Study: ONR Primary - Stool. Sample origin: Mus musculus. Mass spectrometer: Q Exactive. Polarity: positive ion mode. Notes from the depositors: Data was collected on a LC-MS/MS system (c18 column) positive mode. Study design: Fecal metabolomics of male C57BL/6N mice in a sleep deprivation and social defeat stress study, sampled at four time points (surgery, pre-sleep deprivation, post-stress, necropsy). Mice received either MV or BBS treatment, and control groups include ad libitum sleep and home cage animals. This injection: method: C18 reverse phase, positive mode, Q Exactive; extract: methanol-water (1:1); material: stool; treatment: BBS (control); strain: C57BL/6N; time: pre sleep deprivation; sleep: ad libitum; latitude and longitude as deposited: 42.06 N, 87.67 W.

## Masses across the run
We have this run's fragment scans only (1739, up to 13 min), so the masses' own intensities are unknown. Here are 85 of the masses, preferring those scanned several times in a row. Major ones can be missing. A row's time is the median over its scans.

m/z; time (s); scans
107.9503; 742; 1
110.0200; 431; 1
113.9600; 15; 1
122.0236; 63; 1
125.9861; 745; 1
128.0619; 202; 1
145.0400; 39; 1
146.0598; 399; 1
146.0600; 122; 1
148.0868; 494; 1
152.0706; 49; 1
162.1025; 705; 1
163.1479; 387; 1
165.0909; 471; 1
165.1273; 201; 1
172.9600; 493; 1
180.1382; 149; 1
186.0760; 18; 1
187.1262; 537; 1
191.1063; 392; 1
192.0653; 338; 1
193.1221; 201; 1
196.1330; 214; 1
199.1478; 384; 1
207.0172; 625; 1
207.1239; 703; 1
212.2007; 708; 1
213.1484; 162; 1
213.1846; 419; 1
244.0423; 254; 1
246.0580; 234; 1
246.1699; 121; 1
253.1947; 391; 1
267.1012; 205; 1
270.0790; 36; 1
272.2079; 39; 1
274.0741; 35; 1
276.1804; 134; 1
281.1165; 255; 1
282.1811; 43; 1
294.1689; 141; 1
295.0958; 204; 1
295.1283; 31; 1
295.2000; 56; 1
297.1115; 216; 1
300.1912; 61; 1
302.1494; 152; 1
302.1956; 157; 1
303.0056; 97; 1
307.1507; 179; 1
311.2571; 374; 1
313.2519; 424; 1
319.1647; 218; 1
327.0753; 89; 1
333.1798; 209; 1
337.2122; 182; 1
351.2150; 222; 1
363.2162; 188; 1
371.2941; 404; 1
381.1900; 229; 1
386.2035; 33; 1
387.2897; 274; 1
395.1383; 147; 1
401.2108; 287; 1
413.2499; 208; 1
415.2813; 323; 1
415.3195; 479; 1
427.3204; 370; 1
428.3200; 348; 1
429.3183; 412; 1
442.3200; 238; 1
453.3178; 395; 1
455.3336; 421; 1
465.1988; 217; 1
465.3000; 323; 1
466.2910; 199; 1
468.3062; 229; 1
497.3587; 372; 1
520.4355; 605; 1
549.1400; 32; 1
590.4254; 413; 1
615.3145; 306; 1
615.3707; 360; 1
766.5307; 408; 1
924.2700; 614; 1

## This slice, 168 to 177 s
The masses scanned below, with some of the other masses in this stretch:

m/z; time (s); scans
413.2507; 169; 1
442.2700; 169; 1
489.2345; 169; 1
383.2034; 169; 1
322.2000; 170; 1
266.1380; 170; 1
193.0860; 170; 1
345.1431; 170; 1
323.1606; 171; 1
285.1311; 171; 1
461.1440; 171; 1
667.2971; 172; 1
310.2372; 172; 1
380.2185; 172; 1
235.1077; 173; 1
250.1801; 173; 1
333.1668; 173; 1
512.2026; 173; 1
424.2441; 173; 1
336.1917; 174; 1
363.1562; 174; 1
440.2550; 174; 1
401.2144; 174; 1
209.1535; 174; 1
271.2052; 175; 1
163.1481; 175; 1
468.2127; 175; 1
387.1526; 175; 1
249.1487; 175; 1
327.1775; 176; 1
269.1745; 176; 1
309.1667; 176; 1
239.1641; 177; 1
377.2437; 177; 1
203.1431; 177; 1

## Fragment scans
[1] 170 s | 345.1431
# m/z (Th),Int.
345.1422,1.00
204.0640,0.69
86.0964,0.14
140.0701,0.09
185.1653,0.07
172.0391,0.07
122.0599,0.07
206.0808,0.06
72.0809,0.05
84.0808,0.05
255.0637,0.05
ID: Small ions: 122.0599 C7H8NO+, 86.0964 C5H12N+, 84.0808 C5H10N+, 72.0809 C4H10N+. Commonly read as 86.0964 (leucine or isoleucine immonium), though other structures fit. No confident formula. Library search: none.

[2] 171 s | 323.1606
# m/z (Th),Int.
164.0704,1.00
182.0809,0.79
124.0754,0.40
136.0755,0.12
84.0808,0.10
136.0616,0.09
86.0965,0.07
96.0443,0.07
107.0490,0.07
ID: Best ion formula, uncertain: C16H23N2O5+. This spectrum alone may not be enough to confirm it. Confidence 0.63.
Assigned peaks: m/z 84.0808 C5H10N+ | m/z 86.0965 C5H12N+ | m/z 96.0443 C5H6NO+ | m/z 107.0490 C7H7O+ | m/z 124.0754 C7H10NO+ | m/z 136.0755 C8H10NO+ | m/z 164.0704 C9H10NO2+ | m/z 182.0809 C9H12NO3+

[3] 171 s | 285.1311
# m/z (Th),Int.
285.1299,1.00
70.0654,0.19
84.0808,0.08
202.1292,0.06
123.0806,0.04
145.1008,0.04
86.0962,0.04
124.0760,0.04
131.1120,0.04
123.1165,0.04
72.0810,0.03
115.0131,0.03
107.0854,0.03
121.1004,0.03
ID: Small ions: 145.1008 C11H13+, 124.0760 C7H10NO+, 123.1165 C9H15+, 123.0806 C8H11O+, 121.1004 C9H13+, 107.0854 C8H11+, 86.0962 C5H12N+, 84.0808 C5H10N+, 72.0810 C4H10N+, 70.0654 C4H8N+. Commonly read as 86.0962 (leucine or isoleucine immonium), 84.0808 (lysine or pipecolate immonium), 70.0654 (proline immonium), though other structures fit. No confident formula. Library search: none.

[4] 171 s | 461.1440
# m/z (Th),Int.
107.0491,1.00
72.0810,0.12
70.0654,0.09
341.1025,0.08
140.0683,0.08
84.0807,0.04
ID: Best ion formula, uncertain: C23H25O10+. Confidence 0.51.
Assigned peaks: m/z 107.0491 C7H7O+ | m/z 341.1025 C19H17O6+

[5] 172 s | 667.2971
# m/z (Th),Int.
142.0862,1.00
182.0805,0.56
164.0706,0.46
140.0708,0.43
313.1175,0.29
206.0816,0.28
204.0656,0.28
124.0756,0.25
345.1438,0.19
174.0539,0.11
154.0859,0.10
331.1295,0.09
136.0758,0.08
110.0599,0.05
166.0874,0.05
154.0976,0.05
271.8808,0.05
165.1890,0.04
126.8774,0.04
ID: Small ions: 154.0859 C8H12NO2+, 142.0862 C7H12NO2+, 140.0708 C7H10NO2+, 136.0758 C8H10NO+, 124.0756 C7H10NO+, 110.0599 C6H8NO+. No confident formula. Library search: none.

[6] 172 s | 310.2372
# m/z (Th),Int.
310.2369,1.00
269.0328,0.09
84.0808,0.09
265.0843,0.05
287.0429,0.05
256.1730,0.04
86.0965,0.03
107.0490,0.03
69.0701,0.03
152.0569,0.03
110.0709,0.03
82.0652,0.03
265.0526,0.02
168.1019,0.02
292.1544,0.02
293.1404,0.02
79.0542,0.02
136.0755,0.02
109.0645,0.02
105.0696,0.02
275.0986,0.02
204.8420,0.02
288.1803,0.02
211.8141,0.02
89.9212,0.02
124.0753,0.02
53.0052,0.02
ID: Best ion formula, uncertain: C18H32NO3+.

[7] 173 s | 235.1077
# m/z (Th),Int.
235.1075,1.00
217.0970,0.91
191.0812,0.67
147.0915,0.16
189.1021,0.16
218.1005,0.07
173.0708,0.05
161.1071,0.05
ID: Tentatively 4-(2-hydroxyethyl)-6,7-dimethyl-1H-quinoxaline-2,3-dione, Cc1cc2[nH]c(=O)c(=O)n(CCO)c2cc1C (C12H14N2O3, [M+H]+). Confidence 0.56.
Structure candidates for C12H14N2O3 [M+H]+, most likely first: 4-(2-hydroxyethyl)-6,7-dimethyl-1H-quinoxaline-2,3-dione, Cc1cc2[nH]c(=O)c(=O)n(CCO)c2cc1C: 0.56 | something else: 0.44
Assigned peaks: m/z 147.0915 C9H11N2+ (loss of C3H4O3) | m/z 161.1071 C10H13N2+ (loss of C2H2O3) | m/z 173.0708 C10H9N2O+ (loss of C2H6O2) | m/z 189.1021 C11H13N2O+ (loss of CH2O2) | m/z 191.0812 C10H11N2O2+ (loss of C2H4O) | m/z 217.0970 C12H13N2O2+ (loss of H2O) | m/z 235.1075 C12H15N2O3+ precursor

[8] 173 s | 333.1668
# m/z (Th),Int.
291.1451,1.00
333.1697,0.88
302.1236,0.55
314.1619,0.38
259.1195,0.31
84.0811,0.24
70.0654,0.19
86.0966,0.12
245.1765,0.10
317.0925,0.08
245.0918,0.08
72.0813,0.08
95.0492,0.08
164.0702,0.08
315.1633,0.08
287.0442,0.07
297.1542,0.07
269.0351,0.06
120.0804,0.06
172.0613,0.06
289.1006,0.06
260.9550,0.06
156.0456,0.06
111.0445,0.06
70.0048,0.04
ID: Precursor loses CH5N to 302.1236. Small ions: 120.0804 C8H10N+, 111.0445 C6H7O2+, 95.0492 C6H7O+, 86.0966 C5H12N+, 84.0811 C5H10N+, 72.0813 C4H10N+, 70.0654 C4H8N+. Commonly read as 84.0811 (lysine or pipecolate immonium), 70.0654 (proline immonium), though other structures fit. No confident formula. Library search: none.

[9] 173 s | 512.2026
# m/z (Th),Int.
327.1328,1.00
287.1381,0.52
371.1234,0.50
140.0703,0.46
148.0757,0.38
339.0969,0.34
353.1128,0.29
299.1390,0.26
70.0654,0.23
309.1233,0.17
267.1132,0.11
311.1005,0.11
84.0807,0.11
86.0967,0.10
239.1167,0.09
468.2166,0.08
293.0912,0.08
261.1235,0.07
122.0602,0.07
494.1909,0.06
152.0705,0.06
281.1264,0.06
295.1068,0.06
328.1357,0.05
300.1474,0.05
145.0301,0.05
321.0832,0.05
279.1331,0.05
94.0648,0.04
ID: Best ion formula, uncertain: C26H30N3O8+. Confidence 0.75.
Assigned peaks: m/z 70.0654 C4H8N+ | m/z 84.0807 C5H10N+ | m/z 86.0967 C5H12N+ | m/z 94.0648 C6H8N+ | m/z 122.0602 C7H8NO+ | m/z 140.0703 C7H10NO2+ | m/z 148.0757 C9H10NO+ | m/z 152.0705 C8H10NO2+ | m/z 239.1167 C15H15N2O+ | m/z 261.1235 C14H17N2O3+ | m/z 267.1132 C16H15N2O2+ | m/z 279.1331 C14H19N2O4+ | m/z 287.1381 C16H19N2O3+ | m/z 293.0912 C17H13N2O3+ | m/z 295.1068 C17H15N2O3+ | m/z 299.1390 C17H19N2O3+ | m/z 309.1233 C18H17N2O3+ | m/z 311.1005 C14H17NO7+• | m/z 327.1328 C18H19N2O4+ | m/z 339.0969 C18H15N2O5+ | m/z 353.1128 C19H17N2O5+ | m/z 371.1234 C19H19N2O6+ | m/z 494.1909 C26H28N3O7+ (loss of H2O)

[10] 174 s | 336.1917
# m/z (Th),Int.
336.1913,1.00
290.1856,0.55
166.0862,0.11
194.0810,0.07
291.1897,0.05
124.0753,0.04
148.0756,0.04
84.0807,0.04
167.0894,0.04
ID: Ion C17H26N3O4+; neutral C17H25N3O4, RDBE 7; structure open.
Assigned peaks: m/z 84.0807 C5H10N+ | m/z 124.0753 C7H10NO+ | m/z 148.0756 C9H10NO+ | m/z 166.0862 C9H12NO2+ | m/z 194.0810 C10H12NO3+ | m/z 290.1856 C16H24N3O2+ (loss of CH2O2) | m/z 336.1913 C17H26N3O4+ precursor

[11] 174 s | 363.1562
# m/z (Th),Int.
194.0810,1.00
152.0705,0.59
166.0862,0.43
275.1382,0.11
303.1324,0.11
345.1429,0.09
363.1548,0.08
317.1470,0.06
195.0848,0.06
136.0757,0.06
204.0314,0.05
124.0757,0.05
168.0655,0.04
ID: Best ion formula, uncertain: C18H23N2O6+. Confidence 0.50.
Assigned peaks: m/z 124.0757 C7H10NO+ | m/z 136.0757 C8H10NO+ | m/z 152.0705 C8H10NO2+ | m/z 166.0862 C9H12NO2+ | m/z 168.0655 C8H10NO3+ | m/z 194.0810 C10H12NO3+ | m/z 275.1382 C15H19N2O3+ (loss of C3H4O3) | m/z 303.1324 C16H19N2O4+ (loss of C2H4O2) | m/z 345.1429 C18H21N2O5+ (loss of H2O) | m/z 363.1548 C18H23N2O6+ precursor

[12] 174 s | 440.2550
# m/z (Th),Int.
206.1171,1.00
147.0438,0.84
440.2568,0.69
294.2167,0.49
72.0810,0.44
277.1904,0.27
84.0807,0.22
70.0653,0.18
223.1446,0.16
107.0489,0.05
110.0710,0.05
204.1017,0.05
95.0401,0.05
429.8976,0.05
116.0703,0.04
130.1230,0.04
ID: Small ions: 110.0710 C5H8N3+, 107.0489 C7H7O+, 84.0807 C5H10N+, 72.0810 C4H10N+, 70.0653 C4H8N+. Commonly read as 84.0807 (lysine or pipecolate immonium), 70.0653 (proline immonium), though other structures fit. Formula candidates: C25H34N3O4+, score 0.09. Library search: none. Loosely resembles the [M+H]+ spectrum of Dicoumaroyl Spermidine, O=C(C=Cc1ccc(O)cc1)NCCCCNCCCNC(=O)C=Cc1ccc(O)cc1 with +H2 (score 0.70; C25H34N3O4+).

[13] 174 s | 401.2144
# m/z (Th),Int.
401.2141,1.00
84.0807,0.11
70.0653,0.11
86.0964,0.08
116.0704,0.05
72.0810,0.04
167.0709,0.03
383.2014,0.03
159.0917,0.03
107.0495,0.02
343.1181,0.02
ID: Small ions: 167.0709 C9H11O3+, 159.0917 C10H11N2+, 116.0704 C5H10NO2+, 107.0495 C7H7O+, 86.0964 C5H12N+, 84.0807 C5H10N+, 72.0810 C4H10N+, 70.0653 C4H8N+. Commonly read as 159.0917 (tryptophan immonium), 86.0964 (leucine or isoleucine immonium), 84.0807 (lysine or pipecolate immonium), though other structures fit. Formula candidates: C16H29N6O6+, score 0.20. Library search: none.

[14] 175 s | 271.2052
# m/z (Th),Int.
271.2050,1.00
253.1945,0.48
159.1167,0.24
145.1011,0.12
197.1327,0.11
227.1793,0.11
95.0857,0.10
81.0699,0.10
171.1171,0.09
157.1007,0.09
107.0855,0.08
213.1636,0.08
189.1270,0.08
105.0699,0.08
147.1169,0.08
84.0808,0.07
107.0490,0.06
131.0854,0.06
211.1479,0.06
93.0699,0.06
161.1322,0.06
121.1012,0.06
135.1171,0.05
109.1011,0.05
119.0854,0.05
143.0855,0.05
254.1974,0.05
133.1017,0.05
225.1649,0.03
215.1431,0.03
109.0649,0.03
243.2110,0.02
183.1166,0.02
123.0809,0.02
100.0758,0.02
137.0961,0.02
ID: C19H28O2, seen as [M+H-H2O]+. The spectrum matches Dehydroepiandrosterone, CC12CCC3C(CC=C4CC(O)CCC43C)C1CCC2=O (MSI level 2). (Lipids and lipid-like molecules > Steroids and steroid derivatives).
Assigned peaks: m/z 81.0699 C6H9+ | m/z 93.0699 C7H9+ | m/z 95.0857 C7H11+ | m/z 105.0699 C8H9+ | m/z 107.0855 C8H11+ | m/z 109.1011 C8H13+ | m/z 119.0854 C9H11+ | m/z 121.1012 C9H13+ | m/z 131.0854 C10H11+ | m/z 133.1017 C10H13+ | m/z 135.1171 C10H15+ | m/z 137.0961 C9H13O+ | m/z 143.0855 C11H11+ | m/z 145.1011 C11H13+ | m/z 147.1169 C11H15+ | m/z 157.1007 C12H13+ | m/z 159.1167 C12H15+ | m/z 161.1322 C12H17+ | m/z 171.1171 C13H15+ | m/z 183.1166 C14H15+ (loss of C5H12O) | m/z 189.1270 C13H17O+ (loss of C6H10) | m/z 197.1327 C15H17+ (loss of C4H10O) | m/z 211.1479 C16H19+ (loss of C3H8O) | m/z 213.1636 C16H21+ (loss of C3H6O) | m/z 215.1431 C15H19O+ (loss of C4H8) | m/z 227.1793 C17H23+ (loss of C2H4O) | m/z 243.2110 C18H27+ (loss of CO) | m/z 253.1945 C19H25+ (loss of H2O) | m/z 271.2050 C19H27O+ precursor

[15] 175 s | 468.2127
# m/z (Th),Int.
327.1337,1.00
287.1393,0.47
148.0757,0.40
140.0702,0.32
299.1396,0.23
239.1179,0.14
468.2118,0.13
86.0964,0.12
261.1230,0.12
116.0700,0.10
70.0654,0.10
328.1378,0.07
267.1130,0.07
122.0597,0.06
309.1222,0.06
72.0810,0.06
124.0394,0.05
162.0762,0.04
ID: Formula candidates: C25H30N3O6+, score 0.67. The first would be C25H29N3O6 as [M+H]+. Under C25H30N3O6+: assigned product ions: 327.1337 C18H19N2O4+, 309.1222 C18H17N2O3+, 299.1396 C17H19N2O3+, 287.1393 C16H19N2O3+, 267.1130 C16H15N2O2+, 261.1230 C14H17N2O3+, 239.1179 C15H15N2O+, 162.0762 C6H12NO4+, 148.0757 C9H10NO+, 140.0702 C7H10NO2+, 124.0394 C6H6NO2+, 122.0597 C7H8NO+, 116.0700 C5H10NO2+, 86.0964 C5H12N+, 72.0810 C4H10N+, 70.0654 C4H8N+. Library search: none.

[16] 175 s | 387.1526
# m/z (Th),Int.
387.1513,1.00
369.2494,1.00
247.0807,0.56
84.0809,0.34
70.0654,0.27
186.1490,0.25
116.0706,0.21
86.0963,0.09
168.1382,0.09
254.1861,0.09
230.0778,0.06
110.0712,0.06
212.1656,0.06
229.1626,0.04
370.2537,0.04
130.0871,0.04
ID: Small ions: 168.1382 C10H18NO+, 116.0706 C5H10NO2+, 110.0712 C5H8N3+, 86.0963 C5H12N+, 84.0809 C5H10N+, 70.0654 C4H8N+. Commonly read as 84.0809 (lysine or pipecolate immonium), 70.0654 (proline immonium), though other structures fit. No confident formula. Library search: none.

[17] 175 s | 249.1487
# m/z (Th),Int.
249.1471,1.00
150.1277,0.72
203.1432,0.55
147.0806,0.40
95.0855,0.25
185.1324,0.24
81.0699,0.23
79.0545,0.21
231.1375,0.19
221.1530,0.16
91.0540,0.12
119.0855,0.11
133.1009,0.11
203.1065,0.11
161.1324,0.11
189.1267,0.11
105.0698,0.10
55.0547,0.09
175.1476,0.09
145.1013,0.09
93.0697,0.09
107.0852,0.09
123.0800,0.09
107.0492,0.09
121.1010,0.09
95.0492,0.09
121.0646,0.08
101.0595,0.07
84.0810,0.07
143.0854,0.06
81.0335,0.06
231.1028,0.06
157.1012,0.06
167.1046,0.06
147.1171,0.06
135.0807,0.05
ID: Composition C15H21O3+; not identified further. Confidence 1.00.
Assigned peaks: m/z 55.0547 C4H7+ | m/z 79.0545 C6H7+ | m/z 81.0335 C5H5O+ | m/z 81.0699 C6H9+ | m/z 91.0540 C7H7+ | m/z 93.0697 C7H9+ | m/z 95.0492 C6H7O+ | m/z 95.0855 C7H11+ | m/z 101.0595 C5H9O2+ | m/z 105.0698 C8H9+ | m/z 107.0492 C7H7O+ | m/z 107.0852 C8H11+ | m/z 119.0855 C9H11+ | m/z 121.0646 C8H9O+ | m/z 121.1010 C9H13+ | m/z 123.0800 C8H11O+ | m/z 133.1009 C10H13+ | m/z 135.0807 C9H11O+ | m/z 143.0854 C11H11+ | m/z 145.1013 C11H13+ | m/z 147.0806 C10H11O+ | m/z 147.1171 C11H15+ | m/z 157.1012 C12H13+ (loss of C3H8O3) | m/z 161.1324 C12H17+ (loss of C3H4O3) | m/z 175.1476 C13H19+ (loss of C2H2O3) | m/z 185.1324 C14H17+ (loss of CH2O2 + H2O) | m/z 189.1267 C13H17O+ (loss of C2H4O2) | m/z 203.1065 C13H15O2+ (loss of C2H6O) | m/z 203.1432 C14H19O+ (loss of CH2O2) | m/z 221.1530 C14H21O2+ (loss of CO) | m/z 231.1375 C15H19O2+ (loss of H2O) | m/z 249.1471 C15H21O3+ precursor

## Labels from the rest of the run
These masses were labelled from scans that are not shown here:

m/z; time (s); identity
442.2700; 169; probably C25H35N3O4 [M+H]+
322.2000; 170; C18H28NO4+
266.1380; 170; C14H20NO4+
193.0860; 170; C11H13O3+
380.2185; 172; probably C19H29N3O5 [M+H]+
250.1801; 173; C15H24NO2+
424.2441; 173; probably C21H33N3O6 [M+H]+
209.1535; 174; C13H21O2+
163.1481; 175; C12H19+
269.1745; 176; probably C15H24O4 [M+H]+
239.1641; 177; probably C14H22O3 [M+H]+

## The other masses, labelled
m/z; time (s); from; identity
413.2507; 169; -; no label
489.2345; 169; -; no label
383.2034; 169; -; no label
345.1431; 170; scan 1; no label
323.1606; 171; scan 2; tentatively C16H23N2O5+
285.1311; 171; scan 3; no label
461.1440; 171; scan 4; tentatively C23H25O10+
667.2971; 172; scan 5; no label
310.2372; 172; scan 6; tentatively C18H32NO3+
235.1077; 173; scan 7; tentatively 4-(2-hydroxyethyl)-6,7-dimethyl-1H-quinoxaline-2,3-dione, C12H14N2O3 [M+H]+
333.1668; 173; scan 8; no label
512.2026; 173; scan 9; tentatively C26H30N3O8+
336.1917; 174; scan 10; C17H26N3O4+
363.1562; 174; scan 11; tentatively C18H23N2O6+
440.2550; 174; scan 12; no label
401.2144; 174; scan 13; no label
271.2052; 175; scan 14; putatively Dehydroepiandrosterone, C19H28O2 [M+H-H2O]+
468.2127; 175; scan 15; no label
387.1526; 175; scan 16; no label
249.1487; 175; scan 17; C15H21O3+
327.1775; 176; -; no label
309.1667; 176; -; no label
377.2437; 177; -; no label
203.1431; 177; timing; probably [M+H-2H2O]+ of the molecule that gives 239.1641 (C14H22O3)

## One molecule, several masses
- At 177 s, 2 masses probably come from one molecule, C14H22O3: 239.1641 [M+H]+ and 203.1431 [M+H-2H2O]+.